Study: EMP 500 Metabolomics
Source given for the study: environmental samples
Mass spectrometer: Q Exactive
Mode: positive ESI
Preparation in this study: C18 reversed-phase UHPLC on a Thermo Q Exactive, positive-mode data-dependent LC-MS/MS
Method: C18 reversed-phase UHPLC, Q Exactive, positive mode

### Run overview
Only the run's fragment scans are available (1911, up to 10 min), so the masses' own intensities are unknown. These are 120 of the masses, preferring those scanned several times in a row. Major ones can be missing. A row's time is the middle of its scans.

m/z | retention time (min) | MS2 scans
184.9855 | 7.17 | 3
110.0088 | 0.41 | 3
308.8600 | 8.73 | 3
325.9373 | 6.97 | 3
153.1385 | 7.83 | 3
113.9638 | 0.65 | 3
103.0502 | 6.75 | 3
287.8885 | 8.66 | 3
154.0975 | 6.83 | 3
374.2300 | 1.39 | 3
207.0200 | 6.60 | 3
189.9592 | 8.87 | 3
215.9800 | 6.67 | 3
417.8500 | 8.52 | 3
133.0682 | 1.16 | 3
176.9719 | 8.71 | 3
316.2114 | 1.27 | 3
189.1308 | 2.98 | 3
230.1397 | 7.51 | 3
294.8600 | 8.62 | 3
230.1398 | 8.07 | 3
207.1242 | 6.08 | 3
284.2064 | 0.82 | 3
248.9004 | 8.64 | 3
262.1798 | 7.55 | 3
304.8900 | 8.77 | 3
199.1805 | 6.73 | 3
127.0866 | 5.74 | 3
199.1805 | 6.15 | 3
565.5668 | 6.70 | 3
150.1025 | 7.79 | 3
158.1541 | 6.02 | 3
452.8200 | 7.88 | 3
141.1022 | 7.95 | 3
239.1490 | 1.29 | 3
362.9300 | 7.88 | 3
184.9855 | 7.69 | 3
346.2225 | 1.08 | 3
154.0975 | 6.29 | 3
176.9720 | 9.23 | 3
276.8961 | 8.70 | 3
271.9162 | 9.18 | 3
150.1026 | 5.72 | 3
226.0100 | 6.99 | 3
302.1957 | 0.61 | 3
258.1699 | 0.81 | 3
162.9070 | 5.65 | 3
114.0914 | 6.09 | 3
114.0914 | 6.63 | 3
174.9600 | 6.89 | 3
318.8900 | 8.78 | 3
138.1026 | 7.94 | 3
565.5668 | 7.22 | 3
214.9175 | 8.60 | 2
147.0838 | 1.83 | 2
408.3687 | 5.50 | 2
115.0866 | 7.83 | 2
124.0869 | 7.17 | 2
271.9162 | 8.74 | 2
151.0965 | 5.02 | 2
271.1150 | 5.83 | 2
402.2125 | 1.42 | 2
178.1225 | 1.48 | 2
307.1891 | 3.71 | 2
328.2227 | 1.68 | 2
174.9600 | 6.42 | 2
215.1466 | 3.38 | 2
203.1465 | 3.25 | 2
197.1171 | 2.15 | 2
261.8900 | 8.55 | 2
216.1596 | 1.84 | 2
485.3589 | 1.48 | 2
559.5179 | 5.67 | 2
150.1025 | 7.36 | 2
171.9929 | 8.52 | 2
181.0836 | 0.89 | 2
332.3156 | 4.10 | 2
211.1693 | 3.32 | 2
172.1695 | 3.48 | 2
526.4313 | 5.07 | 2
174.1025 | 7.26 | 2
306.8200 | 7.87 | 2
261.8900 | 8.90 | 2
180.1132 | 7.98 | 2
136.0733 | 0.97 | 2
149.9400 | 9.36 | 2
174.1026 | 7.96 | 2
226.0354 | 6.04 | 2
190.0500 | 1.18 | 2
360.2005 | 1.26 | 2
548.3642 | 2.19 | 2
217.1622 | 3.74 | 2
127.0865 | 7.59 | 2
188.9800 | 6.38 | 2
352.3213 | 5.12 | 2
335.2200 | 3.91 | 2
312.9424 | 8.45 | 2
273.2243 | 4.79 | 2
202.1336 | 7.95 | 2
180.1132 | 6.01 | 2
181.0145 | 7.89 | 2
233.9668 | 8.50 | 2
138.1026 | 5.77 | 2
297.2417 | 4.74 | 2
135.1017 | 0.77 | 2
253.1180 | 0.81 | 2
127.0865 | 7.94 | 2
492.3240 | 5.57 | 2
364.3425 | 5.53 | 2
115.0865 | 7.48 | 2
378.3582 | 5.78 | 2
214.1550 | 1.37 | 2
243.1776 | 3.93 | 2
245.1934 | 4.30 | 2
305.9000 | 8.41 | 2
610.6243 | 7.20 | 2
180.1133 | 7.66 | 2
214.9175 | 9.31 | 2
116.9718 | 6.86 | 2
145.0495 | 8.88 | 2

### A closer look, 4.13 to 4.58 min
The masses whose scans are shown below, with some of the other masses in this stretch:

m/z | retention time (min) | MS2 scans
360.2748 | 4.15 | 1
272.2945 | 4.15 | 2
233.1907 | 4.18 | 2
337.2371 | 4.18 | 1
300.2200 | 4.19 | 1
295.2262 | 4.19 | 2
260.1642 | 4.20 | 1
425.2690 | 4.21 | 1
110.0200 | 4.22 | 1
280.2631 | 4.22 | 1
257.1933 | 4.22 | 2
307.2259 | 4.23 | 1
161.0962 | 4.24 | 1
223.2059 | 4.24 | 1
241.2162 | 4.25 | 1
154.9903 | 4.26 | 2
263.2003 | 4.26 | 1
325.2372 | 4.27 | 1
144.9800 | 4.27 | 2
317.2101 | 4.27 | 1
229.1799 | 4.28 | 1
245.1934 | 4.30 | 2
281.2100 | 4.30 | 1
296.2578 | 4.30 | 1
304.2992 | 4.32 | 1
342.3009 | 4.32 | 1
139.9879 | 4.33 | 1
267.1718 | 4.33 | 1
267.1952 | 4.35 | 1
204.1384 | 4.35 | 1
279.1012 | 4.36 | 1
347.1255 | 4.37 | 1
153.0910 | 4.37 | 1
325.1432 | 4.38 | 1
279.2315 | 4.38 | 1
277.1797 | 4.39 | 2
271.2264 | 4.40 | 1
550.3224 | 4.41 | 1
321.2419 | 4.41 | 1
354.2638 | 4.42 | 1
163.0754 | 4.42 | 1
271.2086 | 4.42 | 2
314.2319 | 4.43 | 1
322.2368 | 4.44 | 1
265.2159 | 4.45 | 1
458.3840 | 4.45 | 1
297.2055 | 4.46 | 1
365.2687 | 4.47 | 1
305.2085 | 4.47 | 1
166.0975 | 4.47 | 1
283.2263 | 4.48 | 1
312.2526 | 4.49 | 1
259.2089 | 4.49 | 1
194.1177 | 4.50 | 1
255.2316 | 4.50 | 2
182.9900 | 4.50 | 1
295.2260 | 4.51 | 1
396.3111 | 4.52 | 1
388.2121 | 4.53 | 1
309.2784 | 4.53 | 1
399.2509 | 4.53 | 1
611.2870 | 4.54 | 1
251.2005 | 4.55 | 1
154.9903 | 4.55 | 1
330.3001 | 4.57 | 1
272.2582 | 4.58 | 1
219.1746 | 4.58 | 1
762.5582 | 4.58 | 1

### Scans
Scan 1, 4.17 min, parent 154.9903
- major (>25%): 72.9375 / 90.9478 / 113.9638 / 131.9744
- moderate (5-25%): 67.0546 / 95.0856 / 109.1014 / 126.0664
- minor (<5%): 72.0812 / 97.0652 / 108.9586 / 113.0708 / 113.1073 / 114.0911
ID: Likely inorganic or metal-containing ion. Estimated probability 0.80.

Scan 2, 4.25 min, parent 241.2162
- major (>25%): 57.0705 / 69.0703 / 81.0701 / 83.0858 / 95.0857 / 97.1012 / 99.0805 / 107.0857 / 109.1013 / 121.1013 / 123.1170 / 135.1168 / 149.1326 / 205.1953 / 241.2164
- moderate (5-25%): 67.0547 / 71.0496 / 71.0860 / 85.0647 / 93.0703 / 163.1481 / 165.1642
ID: Ion formula C15H29O2+; adduct and structure open. Estimated probability 0.99.
Annotated peaks: 57.0705 C4H9+ loss of C11H20O2; 67.0547 C5H7+ loss of C10H22O2; 69.0703 C5H9+ loss of C10H20O2; 71.0496 C4H7O+ loss of C11H22O; 71.0860 C5H11+ loss of C10H18O2; 81.0701 C6H9+ loss of C9H20O2; 83.0858 C6H11+ loss of C9H18O2; 85.0647 C5H9O+ loss of C10H20O; 93.0703 C7H9+; 95.0857 C7H11+ loss of C8H18O2; 97.1012 C7H13+ loss of C8H16O2; 99.0805 C6H11O+ loss of C9H18O; 107.0857 C8H11+; 109.1013 C8H13+ loss of C7H16O2; 121.1013 C9H13+; 123.1170 C9H15+ loss of C6H14O2; 163.1481 C12H19+; 165.1642 C12H21+ loss of C3H8O2; 205.1953 C15H25+ loss of 2 H2O; 241.2164 precursor

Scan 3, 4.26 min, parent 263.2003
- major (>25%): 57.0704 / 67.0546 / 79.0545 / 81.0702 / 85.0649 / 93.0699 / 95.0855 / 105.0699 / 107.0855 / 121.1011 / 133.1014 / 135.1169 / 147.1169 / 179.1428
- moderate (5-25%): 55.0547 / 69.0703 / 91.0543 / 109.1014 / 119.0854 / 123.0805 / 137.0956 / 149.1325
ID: Ion formula C17H27O2+; adduct and structure open. Estimated probability 1.00.
Annotated peaks: 55.0547 C4H7+; 57.0704 C4H9+; 67.0546 C5H7+ loss of C12H20O2; 69.0703 C5H9+ loss of C12H18O2; 79.0545 C6H7+ loss of C11H20O2; 81.0702 C6H9+ loss of C11H18O2; 85.0649 C5H9O+ loss of C12H18O; 91.0543 C7H7+ loss of C10H20O2; 93.0699 C7H9+ loss of C10H18O2; 95.0855 C7H11+ loss of C10H16O2; 105.0699 C8H9+ loss of C9H18O2; 107.0855 C8H11+ loss of C9H16O2; 109.1014 C8H13+ loss of C9H14O2; 119.0854 C9H11+ loss of C8H16O2; 121.1011 C9H13+ loss of C8H14O2; 123.0805 C8H11O+ loss of C9H16O; 133.1014 C10H13+ loss of C7H14O2; 135.1169 C10H15+ loss of C7H12O2; 137.0956 C9H13O+ loss of C8H14O; 147.1169 C11H15+ loss of C6H12O2; 149.1325 C11H17+ loss of C6H10O2; 179.1428 C12H19O+ loss of C5H8O

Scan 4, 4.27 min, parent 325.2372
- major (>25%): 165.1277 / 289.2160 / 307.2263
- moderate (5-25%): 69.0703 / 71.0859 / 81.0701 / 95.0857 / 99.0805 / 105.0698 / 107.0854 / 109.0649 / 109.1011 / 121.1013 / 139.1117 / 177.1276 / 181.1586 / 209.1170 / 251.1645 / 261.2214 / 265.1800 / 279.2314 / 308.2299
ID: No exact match. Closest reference: FA 18:2;O ([M+H]+ 297.2424), shifted by +27.9949 (+CO). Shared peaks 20, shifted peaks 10. Ion C19H33O4+, neutral C19H32O4. The scaffold is a hypothesis.
Annotated peaks: 81.0701 C6H9+; 95.0857 C7H11+; 99.0805 C6H11O+; 105.0698 C8H9+; 107.0854 C8H11+; 109.0649 C7H9O+; 109.1011 C8H13+; 121.1013 C9H13+; 139.1117 C9H15O+ loss of C10H18O3; 165.1277 C11H17O+ loss of C8H16O3; 177.1276 C12H17O+ loss of C7H16O3; 181.1586 C12H21O+ loss of C7H12O3; 251.1645 C15H23O3+ loss of C4H10O; 261.2214 C18H29O+ loss of CH2O2 + H2O; 279.2314 C18H31O2+ loss of CH2O2; 289.2160 C19H29O2+ loss of 2 H2O; 307.2263 C19H31O3+ loss of H2O

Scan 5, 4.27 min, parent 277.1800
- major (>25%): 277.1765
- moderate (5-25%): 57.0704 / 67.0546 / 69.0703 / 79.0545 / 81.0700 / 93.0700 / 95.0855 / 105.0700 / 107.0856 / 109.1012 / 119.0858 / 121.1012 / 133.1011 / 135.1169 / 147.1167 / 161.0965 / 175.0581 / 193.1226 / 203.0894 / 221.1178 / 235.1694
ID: Mass differences fit C2H2O to 235.1694, C4H8 to 221.1178. Low-mass fragments fit 147.1167 C11H15+, 135.1169 C10H15+, 133.1011 C10H13+, 121.1012 C9H13+, 119.0858 C9H11+, 109.1012 C8H13+, 107.0856 C8H11+, 105.0700 C8H9+, 95.0855 C7H11+, 93.0700 C7H9+, 81.0700 C6H9+, 79.0545 C6H7+, 69.0703 C5H9+, 67.0546 C5H7+, 57.0704 C4H9+.

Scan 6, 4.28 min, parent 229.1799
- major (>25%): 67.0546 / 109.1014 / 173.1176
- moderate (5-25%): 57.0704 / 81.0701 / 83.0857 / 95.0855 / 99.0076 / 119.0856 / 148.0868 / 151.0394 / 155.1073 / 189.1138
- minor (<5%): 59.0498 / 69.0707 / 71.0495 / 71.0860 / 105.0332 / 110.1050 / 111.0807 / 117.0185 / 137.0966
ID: C13H25O3+; most likely C13H24O3 as [M+H]+. No structure assigned. Estimated probability 0.94.
Annotated peaks: 57.0704 C4H9+ loss of C9H16O3; 67.0546 C5H7+ loss of C8H18O3; 81.0701 C6H9+ loss of C7H16O3; 83.0857 C6H11+ loss of C7H14O3; 95.0855 C7H11+ loss of C6H14O3; 109.1014 C8H13+ loss of C5H12O3; 119.0856 C9H11+; 155.1073 C9H15O2+ loss of C4H10O; 173.1176 C9H17O3+ loss of C4H8
Ranked candidates for C13H24O3 [M+H]+: butyl 8-oxononanoate, CCCCOC(=O)CCCCCCC(C)=O: 0.10; 5-(butoxymethyl)-3-butyloxolan-2-one, CCCCOCC1CC(CCCC)C(=O)O1: 0.03; none of these: 0.87

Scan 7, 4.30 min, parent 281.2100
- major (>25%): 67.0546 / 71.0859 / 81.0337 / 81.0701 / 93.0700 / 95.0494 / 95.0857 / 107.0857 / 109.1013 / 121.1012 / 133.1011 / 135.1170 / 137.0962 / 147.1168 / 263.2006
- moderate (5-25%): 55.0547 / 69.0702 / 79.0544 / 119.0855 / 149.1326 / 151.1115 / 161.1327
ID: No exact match. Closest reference: FA 18:2;O3 ([M+H-2H2O]+ 293.2111), shifted by -12.0000 (-C). 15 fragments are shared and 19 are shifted. Ion formula C17H29O3+. The scaffold is a hypothesis.
Annotated peaks: 55.0547 C4H7+; 67.0546 C5H7+; 69.0702 C5H9+; 71.0859 C5H11+; 79.0544 C6H7+; 81.0701 C6H9+; 93.0700 C7H9+ loss of C10H20O3; 95.0494 C6H7O+ loss of C11H22O2; 95.0857 C7H11+ loss of C10H18O3; 107.0857 C8H11+ loss of C9H18O3; 109.1013 C8H13+ loss of C9H16O3; 119.0855 C9H11+ loss of C8H18O3; 121.1012 C9H13+ loss of C8H16O3; 133.1011 C10H13+ loss of C7H16O3; 135.1170 C10H15+ loss of C7H14O3; 137.0962 C9H13O+ loss of C8H16O2; 147.1168 C11H15+ loss of C6H14O3; 149.1326 C11H17+ loss of C6H12O3; 151.1115 C10H15O+ loss of C7H14O2; 161.1327 C12H17+ loss of C5H12O3; 263.2006 C17H27O2+ loss of H2O

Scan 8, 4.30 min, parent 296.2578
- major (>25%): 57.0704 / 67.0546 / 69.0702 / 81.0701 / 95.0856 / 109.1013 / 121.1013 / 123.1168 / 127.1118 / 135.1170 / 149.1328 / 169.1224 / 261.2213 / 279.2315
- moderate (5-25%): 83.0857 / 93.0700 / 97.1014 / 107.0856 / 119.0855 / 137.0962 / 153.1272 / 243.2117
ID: Ion formula C18H34NO2+; adduct and structure open. Estimated probability 0.99.
Annotated peaks: 57.0704 C4H9+; 67.0546 C5H7+; 69.0702 C5H9+; 81.0701 C6H9+; 83.0857 C6H11+; 93.0700 C7H9+; 95.0856 C7H11+; 97.1014 C7H13+ loss of C11H21NO2; 107.0856 C8H11+ loss of C10H23NO2; 109.1013 C8H13+ loss of C10H21NO2; 119.0855 C9H11+; 121.1013 C9H13+ loss of C9H21NO2; 123.1168 C9H15+ loss of C9H19NO2; 127.1118 C8H15O+ loss of C10H19NO; 135.1170 C10H15+ loss of C8H19NO2; 137.0962 C9H13O+ loss of C9H21NO; 149.1328 C11H17+ loss of C7H17NO2; 153.1272 C10H17O+ loss of C8H17NO; 169.1224 C10H17O2+ loss of C8H17N; 243.2117 C18H27+ loss of 2 H2O + NH3; 261.2213 C18H29O+ loss of H2O + NH3; 279.2315 C18H31O2+ loss of NH3

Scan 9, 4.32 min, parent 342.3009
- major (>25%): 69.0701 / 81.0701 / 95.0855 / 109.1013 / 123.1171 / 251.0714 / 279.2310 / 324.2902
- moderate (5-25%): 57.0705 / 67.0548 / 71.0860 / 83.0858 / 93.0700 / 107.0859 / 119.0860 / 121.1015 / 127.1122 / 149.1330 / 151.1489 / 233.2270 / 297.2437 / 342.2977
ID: Best ion formula, uncertain: C20H40NO3+. Estimated probability 0.78.
Annotated peaks: 57.0705 C4H9+; 67.0548 C5H7+; 69.0701 C5H9+; 71.0860 C5H11+; 81.0701 C6H9+; 83.0858 C6H11+; 93.0700 C7H9+; 95.0855 C7H11+; 107.0859 C8H11+; 109.1013 C8H13+; 119.0860 C9H11+; 121.1015 C9H13+; 123.1171 C9H15+; 127.1122 C8H15O+; 149.1330 C11H17+; 151.1489 C11H19+ loss of C9H21NO3; 233.2270 C17H29+; 279.2310 C18H31O2+; 297.2437 C18H33O3+ loss of C2H7N; 324.2902 C20H38NO2+ loss of H2O; 342.2977 precursor

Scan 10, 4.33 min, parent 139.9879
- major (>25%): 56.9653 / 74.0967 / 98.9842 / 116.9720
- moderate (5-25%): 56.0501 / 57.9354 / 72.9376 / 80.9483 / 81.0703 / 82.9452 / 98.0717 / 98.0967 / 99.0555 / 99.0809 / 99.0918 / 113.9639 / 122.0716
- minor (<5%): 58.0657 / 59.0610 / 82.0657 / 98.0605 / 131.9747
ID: Likely inorganic or metal-containing ion. This scan alone may not settle the call. Estimated probability 0.78.

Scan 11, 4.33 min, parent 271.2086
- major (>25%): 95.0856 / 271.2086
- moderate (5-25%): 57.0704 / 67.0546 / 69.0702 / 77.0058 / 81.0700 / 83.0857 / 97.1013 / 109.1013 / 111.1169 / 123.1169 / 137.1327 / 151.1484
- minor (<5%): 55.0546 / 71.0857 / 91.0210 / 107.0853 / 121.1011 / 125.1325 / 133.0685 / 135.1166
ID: C16H31OS+; most likely C16H30OS as [M+H]+. No structure assigned. This scan alone may not settle the call. Estimated probability 0.82.
Annotated peaks: 55.0546 C4H7+; 57.0704 C4H9+; 67.0546 C5H7+; 69.0702 C5H9+; 71.0857 C5H11+; 77.0058 C2H5OS+ loss of C14H26; 81.0700 C6H9+ loss of C10H22OS; 83.0857 C6H11+ loss of C10H20OS; 91.0210 C3H7OS+ loss of C13H24; 95.0856 C7H11+ loss of C9H20OS; 97.1013 C7H13+ loss of C9H18OS; 107.0853 C8H11+; 109.1013 C8H13+ loss of C8H18OS; 111.1169 C8H15+ loss of C8H16OS; 121.1011 C9H13+; 123.1169 C9H15+ loss of C7H16OS; 125.1325 C9H17+ loss of C7H14OS; 133.0685 C6H13OS+ loss of C10H18; 135.1166 C10H15+; 137.1327 C10H17+ loss of C6H14OS; 151.1484 C11H19+ loss of C5H12OS; 271.2086 precursor

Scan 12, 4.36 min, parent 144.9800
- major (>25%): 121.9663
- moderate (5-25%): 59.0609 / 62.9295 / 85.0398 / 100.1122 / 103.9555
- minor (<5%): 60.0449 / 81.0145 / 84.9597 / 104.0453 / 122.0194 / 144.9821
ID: Not annotated.

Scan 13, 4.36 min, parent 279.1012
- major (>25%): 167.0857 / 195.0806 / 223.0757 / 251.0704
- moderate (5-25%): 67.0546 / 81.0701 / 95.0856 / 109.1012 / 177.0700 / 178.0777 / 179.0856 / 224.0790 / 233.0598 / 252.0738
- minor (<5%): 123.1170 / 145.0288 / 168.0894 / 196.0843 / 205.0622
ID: C18H15O3+; most likely C18H14O3 as [M+H]+. No structure assigned. Estimated probability 0.95.
Annotated peaks: 67.0546 C5H7+; 81.0701 C6H9+ loss of C12H6O3; 167.0857 C13H11+ loss of C5H4O3; 177.0700 C14H9+ loss of C4H6O3; 179.0856 C14H11+ loss of C4H4O3; 195.0806 C14H11O+ loss of C4H4O2; 223.0757 C15H11O2+ loss of C3H4O; 233.0598 C16H9O2+ loss of C2H6O; 251.0704 C16H11O3+ loss of C2H4
Ranked candidates for C18H14O3 [M+H]+: 2-ethoxy-3-phenylnaphthalene-1,4-dione, CCOC1=C(c2ccccc2)C(=O)c2ccccc2C1=O: 0.34; 2-ethoxy-6-phenylnaphthalene-1,4-dione, CCOC1=CC(=O)c2cc(-c3ccccc3)ccc2C1=O: 0.12; 2-(4-ethoxyphenyl)naphthalene-1,4-dione, CCOc1ccc(C2=CC(=O)c3ccccc3C2=O)cc1: 0.05; 2-ethoxy-5-phenylnaphthalene-1,4-dione, CCOC1=CC(=O)c2c(cccc2-c2ccccc2)C1=O: 0.03; none of these: 0.46

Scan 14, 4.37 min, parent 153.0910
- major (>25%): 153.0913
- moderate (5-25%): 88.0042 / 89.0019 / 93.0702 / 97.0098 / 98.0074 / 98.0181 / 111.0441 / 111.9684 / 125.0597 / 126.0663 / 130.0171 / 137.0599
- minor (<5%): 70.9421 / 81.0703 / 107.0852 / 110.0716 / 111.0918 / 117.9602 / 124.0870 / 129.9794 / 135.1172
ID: Ion formula C9H13O2+; adduct and structure open.

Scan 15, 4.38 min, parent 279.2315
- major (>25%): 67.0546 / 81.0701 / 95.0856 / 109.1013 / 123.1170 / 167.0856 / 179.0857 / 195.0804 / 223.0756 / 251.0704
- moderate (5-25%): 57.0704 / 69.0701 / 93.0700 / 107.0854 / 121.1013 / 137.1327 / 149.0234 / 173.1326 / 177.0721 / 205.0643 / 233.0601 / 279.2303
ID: Ion formula C18H31O2+; adduct and structure open. Estimated probability 1.00.
Annotated peaks: 57.0704 C4H9+; 67.0546 C5H7+; 69.0701 C5H9+; 81.0701 C6H9+ loss of C12H22O2; 93.0700 C7H9+ loss of C11H22O2; 95.0856 C7H11+ loss of C11H20O2; 107.0854 C8H11+ loss of C10H20O2; 109.1013 C8H13+ loss of C10H18O2; 121.1013 C9H13+ loss of C9H18O2; 123.1170 C9H15+ loss of C9H16O2; 137.1327 C10H17+ loss of C8H14O2; 279.2303 precursor

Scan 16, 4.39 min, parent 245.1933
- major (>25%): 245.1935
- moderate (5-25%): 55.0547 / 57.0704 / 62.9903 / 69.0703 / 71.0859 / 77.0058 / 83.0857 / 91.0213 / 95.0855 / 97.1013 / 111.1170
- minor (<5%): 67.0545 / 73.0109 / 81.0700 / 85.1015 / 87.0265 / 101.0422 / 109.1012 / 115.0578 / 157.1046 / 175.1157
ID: C14H29OS+; most likely C14H28OS as [M+H]+. No structure assigned. Estimated probability 0.80.
Annotated peaks: 55.0547 C4H7+ loss of C10H22OS; 57.0704 C4H9+ loss of C10H20OS; 62.9903 CH3OS+ loss of C13H26; 67.0545 C5H7+; 69.0703 C5H9+ loss of C9H20OS; 71.0859 C5H11+ loss of C9H18OS; 73.0109 C3H5S+ loss of C11H24O; 77.0058 C2H5OS+ loss of C12H24; 81.0700 C6H9+; 83.0857 C6H11+ loss of C8H18OS; 85.1015 C6H13+ loss of C8H16OS; 87.0265 C4H7S+ loss of C10H22O; 91.0213 C3H7OS+ loss of C11H22; 95.0855 C7H11+; 97.1013 C7H13+ loss of C7H16OS; 101.0422 C5H9S+ loss of C9H20O; 109.1012 C8H13+; 111.1170 C8H15+ loss of C6H14OS; 115.0578 C6H11S+ loss of C8H18O; 157.1046 C9H17S+ loss of C5H12O; 175.1157 C9H19OS+ loss of C5H10; 245.1935 precursor

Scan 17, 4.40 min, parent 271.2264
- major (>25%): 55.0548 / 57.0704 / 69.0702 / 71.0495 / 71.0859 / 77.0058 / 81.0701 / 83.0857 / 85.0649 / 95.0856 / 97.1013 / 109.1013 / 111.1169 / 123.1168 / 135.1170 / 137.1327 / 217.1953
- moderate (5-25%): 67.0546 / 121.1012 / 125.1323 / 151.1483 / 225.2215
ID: Ion formula C16H31O3+; adduct and structure open. Estimated probability 1.00.
Annotated peaks: 55.0548 C4H7+; 57.0704 C4H9+; 67.0546 C5H7+; 69.0702 C5H9+; 71.0495 C4H7O+; 71.0859 C5H11+; 81.0701 C6H9+ loss of C10H22O3; 83.0857 C6H11+ loss of C10H20O3; 85.0649 C5H9O+ loss of C11H22O2; 95.0856 C7H11+ loss of C9H20O3; 97.1013 C7H13+ loss of C9H18O3; 109.1013 C8H13+ loss of C8H18O3; 111.1169 C8H15+ loss of C8H16O3; 121.1012 C9H13+; 123.1168 C9H15+ loss of C7H16O3; 125.1323 C9H17+ loss of C7H14O3; 135.1170 C10H15+; 137.1327 C10H17+ loss of C6H14O3; 151.1483 C11H19+ loss of C5H12O3; 217.1953 C16H25+ loss of 3 H2O; 225.2215 C15H29O+ loss of CH2O2

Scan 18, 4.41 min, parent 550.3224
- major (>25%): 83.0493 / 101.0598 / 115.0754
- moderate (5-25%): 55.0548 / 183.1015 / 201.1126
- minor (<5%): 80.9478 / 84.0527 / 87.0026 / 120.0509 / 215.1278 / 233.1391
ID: C26H48NO11+; most likely C26H44O11 as [M+NH4]+. No structure assigned. Estimated probability 0.98. Likely class: Carboxylic acids and derivatives.
Annotated peaks: 55.0548 C4H7+; 83.0493 C5H7O+; 101.0598 C5H9O2+; 115.0754 C6H11O2+; 183.1015 C10H15O3+; 201.1126 C10H17O4+

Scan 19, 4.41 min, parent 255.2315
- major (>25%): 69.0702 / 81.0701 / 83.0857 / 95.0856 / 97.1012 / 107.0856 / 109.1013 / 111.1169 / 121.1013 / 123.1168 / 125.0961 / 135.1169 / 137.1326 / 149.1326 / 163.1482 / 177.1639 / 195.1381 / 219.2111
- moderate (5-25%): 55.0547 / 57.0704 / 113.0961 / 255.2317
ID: Ion formula C16H31O2+; adduct and structure open. Estimated probability 1.00. Likely class: Fatty Acyls.
Annotated peaks: 55.0547 C4H7+; 57.0704 C4H9+ loss of C12H22O2; 69.0702 C5H9+ loss of C11H22O2; 81.0701 C6H9+ loss of C10H22O2; 83.0857 C6H11+ loss of C10H20O2; 95.0856 C7H11+ loss of C9H20O2; 97.1012 C7H13+ loss of C9H18O2; 107.0856 C8H11+; 109.1013 C8H13+ loss of C8H18O2; 111.1169 C8H15+ loss of C8H16O2; 113.0961 C7H13O+ loss of C9H18O; 121.1013 C9H13+; 123.1168 C9H15+ loss of C7H16O2; 125.0961 C8H13O+ loss of C8H18O; 135.1169 C10H15+; 137.1326 C10H17+ loss of C6H14O2; 177.1639 C13H21+; 219.2111 C16H27+ loss of 2 H2O; 255.2317 precursor

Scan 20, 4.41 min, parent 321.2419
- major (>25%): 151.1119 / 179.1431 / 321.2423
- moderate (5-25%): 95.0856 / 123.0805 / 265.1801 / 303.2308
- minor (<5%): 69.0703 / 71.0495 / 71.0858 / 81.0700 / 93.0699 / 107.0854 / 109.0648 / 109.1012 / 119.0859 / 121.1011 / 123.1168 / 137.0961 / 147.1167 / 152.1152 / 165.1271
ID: Ion formula C20H33O3+; adduct and structure open. Estimated probability 1.00.
Annotated peaks: 69.0703 C5H9+; 71.0495 C4H7O+; 71.0858 C5H11+; 81.0700 C6H9+; 93.0699 C7H9+; 95.0856 C7H11+; 107.0854 C8H11+; 109.0648 C7H9O+; 109.1012 C8H13+; 119.0859 C9H11+; 121.1011 C9H13+; 123.0805 C8H11O+ loss of C12H22O2; 123.1168 C9H15+ loss of C11H18O3; 137.0961 C9H13O+ loss of C11H20O2; 147.1167 C11H15+ loss of C9H18O3; 151.1119 C10H15O+ loss of C10H18O2; 165.1271 C11H17O+ loss of C9H16O2; 179.1431 C12H19O+ loss of C8H14O2; 265.1801 C16H25O3+ loss of C4H8; 303.2308 C20H31O2+ loss of H2O; 321.2423 precursor

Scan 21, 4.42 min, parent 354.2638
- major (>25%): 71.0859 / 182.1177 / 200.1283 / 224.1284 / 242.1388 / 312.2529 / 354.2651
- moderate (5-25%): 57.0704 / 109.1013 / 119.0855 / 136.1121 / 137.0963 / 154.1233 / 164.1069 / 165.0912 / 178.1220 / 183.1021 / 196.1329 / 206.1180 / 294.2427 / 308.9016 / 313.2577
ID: Ion formula C20H36NO4+; adduct and structure open. Estimated probability 1.00.
Annotated peaks: 57.0704 C4H9+; 71.0859 C5H11+; 109.1013 C8H13+; 119.0855 C9H11+; 136.1121 C9H14N+; 137.0963 C9H13O+; 154.1233 C9H16NO+; 164.1069 C10H14NO+ loss of C10H22O3; 165.0912 C10H13O2+ loss of C10H23NO2; 178.1220 C11H16NO+ loss of C9H20O3; 182.1177 C10H16NO2+ loss of C10H20O2; 183.1021 C10H15O3+ loss of C10H21NO; 196.1329 C11H18NO2+ loss of C9H18O2; 200.1283 C10H18NO3+ loss of C10H18O; 224.1284 C12H18NO3+ loss of C8H18O; 242.1388 C12H20NO4+ loss of C8H16; 294.2427 C18H32NO2+ loss of C2H4O2; 312.2529 C18H34NO3+ loss of C2H2O; 354.2651 precursor

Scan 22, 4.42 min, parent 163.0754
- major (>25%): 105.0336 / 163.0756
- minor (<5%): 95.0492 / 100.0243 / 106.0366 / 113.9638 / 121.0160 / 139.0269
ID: Ion formula C10H11O2+; adduct and structure open. Estimated probability 1.00.
Annotated peaks: 105.0336 C7H5O+ loss of C3H6O; 163.0756 precursor
Ranked candidates for C10H10O2 [M+H]+: Benzoylacetone, CC(=O)CC(=O)c1ccccc1: 0.38; Allyl benzoate, C=CCOC(=O)c1ccccc1: 0.10; none of these: 0.52

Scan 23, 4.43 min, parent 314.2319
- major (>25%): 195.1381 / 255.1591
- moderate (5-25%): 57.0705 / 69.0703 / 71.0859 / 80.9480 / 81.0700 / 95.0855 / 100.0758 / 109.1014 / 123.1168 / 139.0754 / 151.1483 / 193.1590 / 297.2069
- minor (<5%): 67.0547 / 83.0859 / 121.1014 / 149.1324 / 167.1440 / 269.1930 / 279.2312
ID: Ion formula C17H32NO4+; adduct and structure open. Estimated probability 0.97.
Annotated peaks: 57.0705 C4H9+; 67.0547 C5H7+; 69.0703 C5H9+; 71.0859 C5H11+; 81.0700 C6H9+; 95.0855 C7H11+; 109.1014 C8H13+; 123.1168 C9H15+ loss of C8H17NO4; 139.0754 C8H11O2+ loss of C9H21NO2; 151.1483 C11H19+ loss of C6H13NO4; 167.1440 C11H19O+ loss of C6H13NO3; 193.1590 C13H21O+ loss of C4H11NO3; 195.1381 C12H19O2+ loss of C5H13NO2; 255.1591 C14H23O4+ loss of C3H9N; 297.2069 C17H29O4+ loss of NH3

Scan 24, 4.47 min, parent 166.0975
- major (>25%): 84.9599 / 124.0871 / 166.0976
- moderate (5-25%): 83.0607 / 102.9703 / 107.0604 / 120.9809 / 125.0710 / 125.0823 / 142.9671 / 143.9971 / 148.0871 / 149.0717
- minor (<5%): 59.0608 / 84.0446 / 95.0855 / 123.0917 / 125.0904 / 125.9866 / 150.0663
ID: Best ion formula, uncertain: C8H12N3O+.

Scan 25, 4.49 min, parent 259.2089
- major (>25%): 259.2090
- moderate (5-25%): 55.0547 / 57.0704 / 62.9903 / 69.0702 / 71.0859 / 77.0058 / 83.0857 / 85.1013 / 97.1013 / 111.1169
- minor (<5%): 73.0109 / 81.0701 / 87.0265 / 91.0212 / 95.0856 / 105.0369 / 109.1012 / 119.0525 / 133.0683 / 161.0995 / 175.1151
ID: Best ion formula, uncertain: C15H31OS+. Estimated probability 0.59.
Annotated peaks: 55.0547 C4H7+; 57.0704 C4H9+; 62.9903 CH3OS+ loss of C14H28; 69.0702 C5H9+ loss of C10H22OS; 71.0859 C5H11+ loss of C10H20OS; 73.0109 C3H5S+ loss of C12H26O; 77.0058 C2H5OS+ loss of C13H26; 81.0701 C6H9+; 83.0857 C6H11+ loss of C9H20OS; 85.1013 C6H13+ loss of C9H18OS; 87.0265 C4H7S+ loss of C11H24O; 91.0212 C3H7OS+ loss of C12H24; 95.0856 C7H11+; 97.1013 C7H13+ loss of C8H18OS; 105.0369 C4H9OS+ loss of C11H22; 109.1012 C8H13+; 111.1169 C8H15+ loss of C7H16OS; 119.0525 C5H11OS+ loss of C10H20; 133.0683 C6H13OS+ loss of C9H18; 161.0995 C8H17OS+ loss of C7H14; 175.1151 C9H19OS+ loss of C6H12; 259.2090 precursor

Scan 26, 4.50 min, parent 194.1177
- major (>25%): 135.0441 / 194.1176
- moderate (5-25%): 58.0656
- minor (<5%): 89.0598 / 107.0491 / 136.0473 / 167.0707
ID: C11H16NO2+; most likely C11H16NO2 as [M]+. No structure assigned. Estimated probability 0.88.
Annotated peaks: 58.0656 C3H8N+ loss of C8H8O2; 107.0491 C7H7O+ loss of C4H9NO; 135.0441 C8H7O2+ loss of C3H9N; 194.1176 precursor
Ranked candidates for C11H16NO2 [M]+: (4-carboxyphenyl)methyl-trimethylazanium, C[N+](C)(C)Cc1ccc(C(=O)O)cc1: 0.57; (3-carboxyphenyl)methyl-trimethylazanium, C[N+](C)(C)Cc1cccc(C(=O)O)c1: 0.06; none of these: 0.37

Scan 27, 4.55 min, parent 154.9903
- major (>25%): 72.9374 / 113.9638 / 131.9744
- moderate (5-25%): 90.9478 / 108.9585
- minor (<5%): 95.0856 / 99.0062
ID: Likely inorganic or metal-containing ion. Estimated probability 0.80.

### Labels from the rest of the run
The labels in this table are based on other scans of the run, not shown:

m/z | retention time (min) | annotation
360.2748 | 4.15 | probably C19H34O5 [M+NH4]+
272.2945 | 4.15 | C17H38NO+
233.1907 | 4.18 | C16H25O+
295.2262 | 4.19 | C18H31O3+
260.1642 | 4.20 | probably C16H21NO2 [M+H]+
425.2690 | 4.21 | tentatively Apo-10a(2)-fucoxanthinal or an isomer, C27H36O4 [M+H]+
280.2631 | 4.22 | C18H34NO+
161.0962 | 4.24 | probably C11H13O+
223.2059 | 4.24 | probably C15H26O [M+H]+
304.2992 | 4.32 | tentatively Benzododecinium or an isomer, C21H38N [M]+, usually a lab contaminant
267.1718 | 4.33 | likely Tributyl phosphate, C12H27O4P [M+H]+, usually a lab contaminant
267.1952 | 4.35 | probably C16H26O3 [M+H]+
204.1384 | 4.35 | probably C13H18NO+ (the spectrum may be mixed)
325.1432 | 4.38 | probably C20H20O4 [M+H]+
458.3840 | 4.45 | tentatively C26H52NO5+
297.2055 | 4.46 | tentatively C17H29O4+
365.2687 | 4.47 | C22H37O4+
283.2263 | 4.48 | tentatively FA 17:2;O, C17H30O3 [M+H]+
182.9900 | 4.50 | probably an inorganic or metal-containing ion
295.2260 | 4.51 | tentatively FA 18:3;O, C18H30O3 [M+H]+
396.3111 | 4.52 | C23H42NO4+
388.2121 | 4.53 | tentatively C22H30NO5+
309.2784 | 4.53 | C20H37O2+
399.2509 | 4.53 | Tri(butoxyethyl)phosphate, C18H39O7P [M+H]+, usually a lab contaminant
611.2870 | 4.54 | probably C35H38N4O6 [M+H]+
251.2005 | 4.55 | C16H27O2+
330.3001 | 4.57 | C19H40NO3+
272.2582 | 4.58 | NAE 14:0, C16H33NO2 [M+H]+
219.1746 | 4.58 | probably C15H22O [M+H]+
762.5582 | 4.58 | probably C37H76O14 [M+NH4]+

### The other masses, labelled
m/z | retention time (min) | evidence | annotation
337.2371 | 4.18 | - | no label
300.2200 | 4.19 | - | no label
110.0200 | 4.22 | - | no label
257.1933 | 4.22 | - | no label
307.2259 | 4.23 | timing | probably [M+H-H2O]+ of the molecule that gives 325.2372 (C19H32O4)
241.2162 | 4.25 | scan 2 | C15H29O2+
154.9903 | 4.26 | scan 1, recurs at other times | probably an inorganic or metal-containing ion (perhaps background, or a peak's tail)
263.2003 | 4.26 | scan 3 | C17H27O2+
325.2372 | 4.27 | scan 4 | probably C19H32O4 [M+H]+
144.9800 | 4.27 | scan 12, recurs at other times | no label (perhaps background, or a peak's tail)
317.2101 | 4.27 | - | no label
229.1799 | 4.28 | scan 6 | probably C13H24O3 [M+H]+
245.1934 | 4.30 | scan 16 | probably C14H28OS [M+H]+
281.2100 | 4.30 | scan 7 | C17H29O3+
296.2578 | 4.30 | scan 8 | C18H34NO2+
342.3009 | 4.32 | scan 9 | tentatively C20H40NO3+
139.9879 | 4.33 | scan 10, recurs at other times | probably an inorganic or metal-containing ion (perhaps background, or a peak's tail)
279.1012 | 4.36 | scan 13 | probably C18H14O3 [M+H]+
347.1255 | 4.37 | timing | probably [M+Na]+ of the molecule that gives 325.1432 (C20H20O4)
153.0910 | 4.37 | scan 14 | probably C9H13O2+
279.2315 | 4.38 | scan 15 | C18H31O2+
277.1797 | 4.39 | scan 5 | no label
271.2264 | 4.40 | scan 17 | C16H31O3+
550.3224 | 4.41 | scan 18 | probably C26H44O11 [M+NH4]+
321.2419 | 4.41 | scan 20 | C20H33O3+
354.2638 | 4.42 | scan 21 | C20H36NO4+
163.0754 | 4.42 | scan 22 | C10H11O2+
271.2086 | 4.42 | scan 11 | probably C16H30OS [M+H]+
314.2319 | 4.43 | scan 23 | C17H32NO4+
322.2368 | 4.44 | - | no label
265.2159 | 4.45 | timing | probably [M+H-H2O]+ of the molecule that gives 283.2263 (tentatively FA 17:2;O)
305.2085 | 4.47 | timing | probably [M+Na]+ of the molecule that gives 283.2263 (tentatively FA 17:2;O)
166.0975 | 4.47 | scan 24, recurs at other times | tentatively C8H12N3O+ (perhaps background, or a peak's tail)
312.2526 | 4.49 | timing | probably [M+NH4]+ of the molecule that gives 295.2260 (tentatively FA 18:3;O)
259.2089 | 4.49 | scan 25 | tentatively C15H31OS+
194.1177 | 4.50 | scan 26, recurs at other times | probably C11H16NO2 [M]+ (perhaps background, or a peak's tail)
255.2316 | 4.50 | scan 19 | C16H31O2+
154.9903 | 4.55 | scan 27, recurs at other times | probably an inorganic or metal-containing ion (perhaps background, or a peak's tail)

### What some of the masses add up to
- At 4.27 min, 2 masses probably come from one molecule, C19H32O4: 325.2372 [M+H]+ and 307.2259 [M+H-H2O]+.
- At 4.38 min, 2 masses probably come from one molecule, C20H20O4: 325.1432 [M+H]+ and 347.1255 [M+Na]+.
- At 4.48 min, 3 masses probably come from one molecule, tentatively FA 17:2;O (C17H30O3): 283.2263 [M+H]+, 305.2085 [M+Na]+ and 265.2159 [M+H-H2O]+.
- At 4.51 min, 2 masses probably come from one molecule, tentatively FA 18:3;O (C18H30O3): 295.2260 [M+H]+ and 312.2526 [M+NH4]+.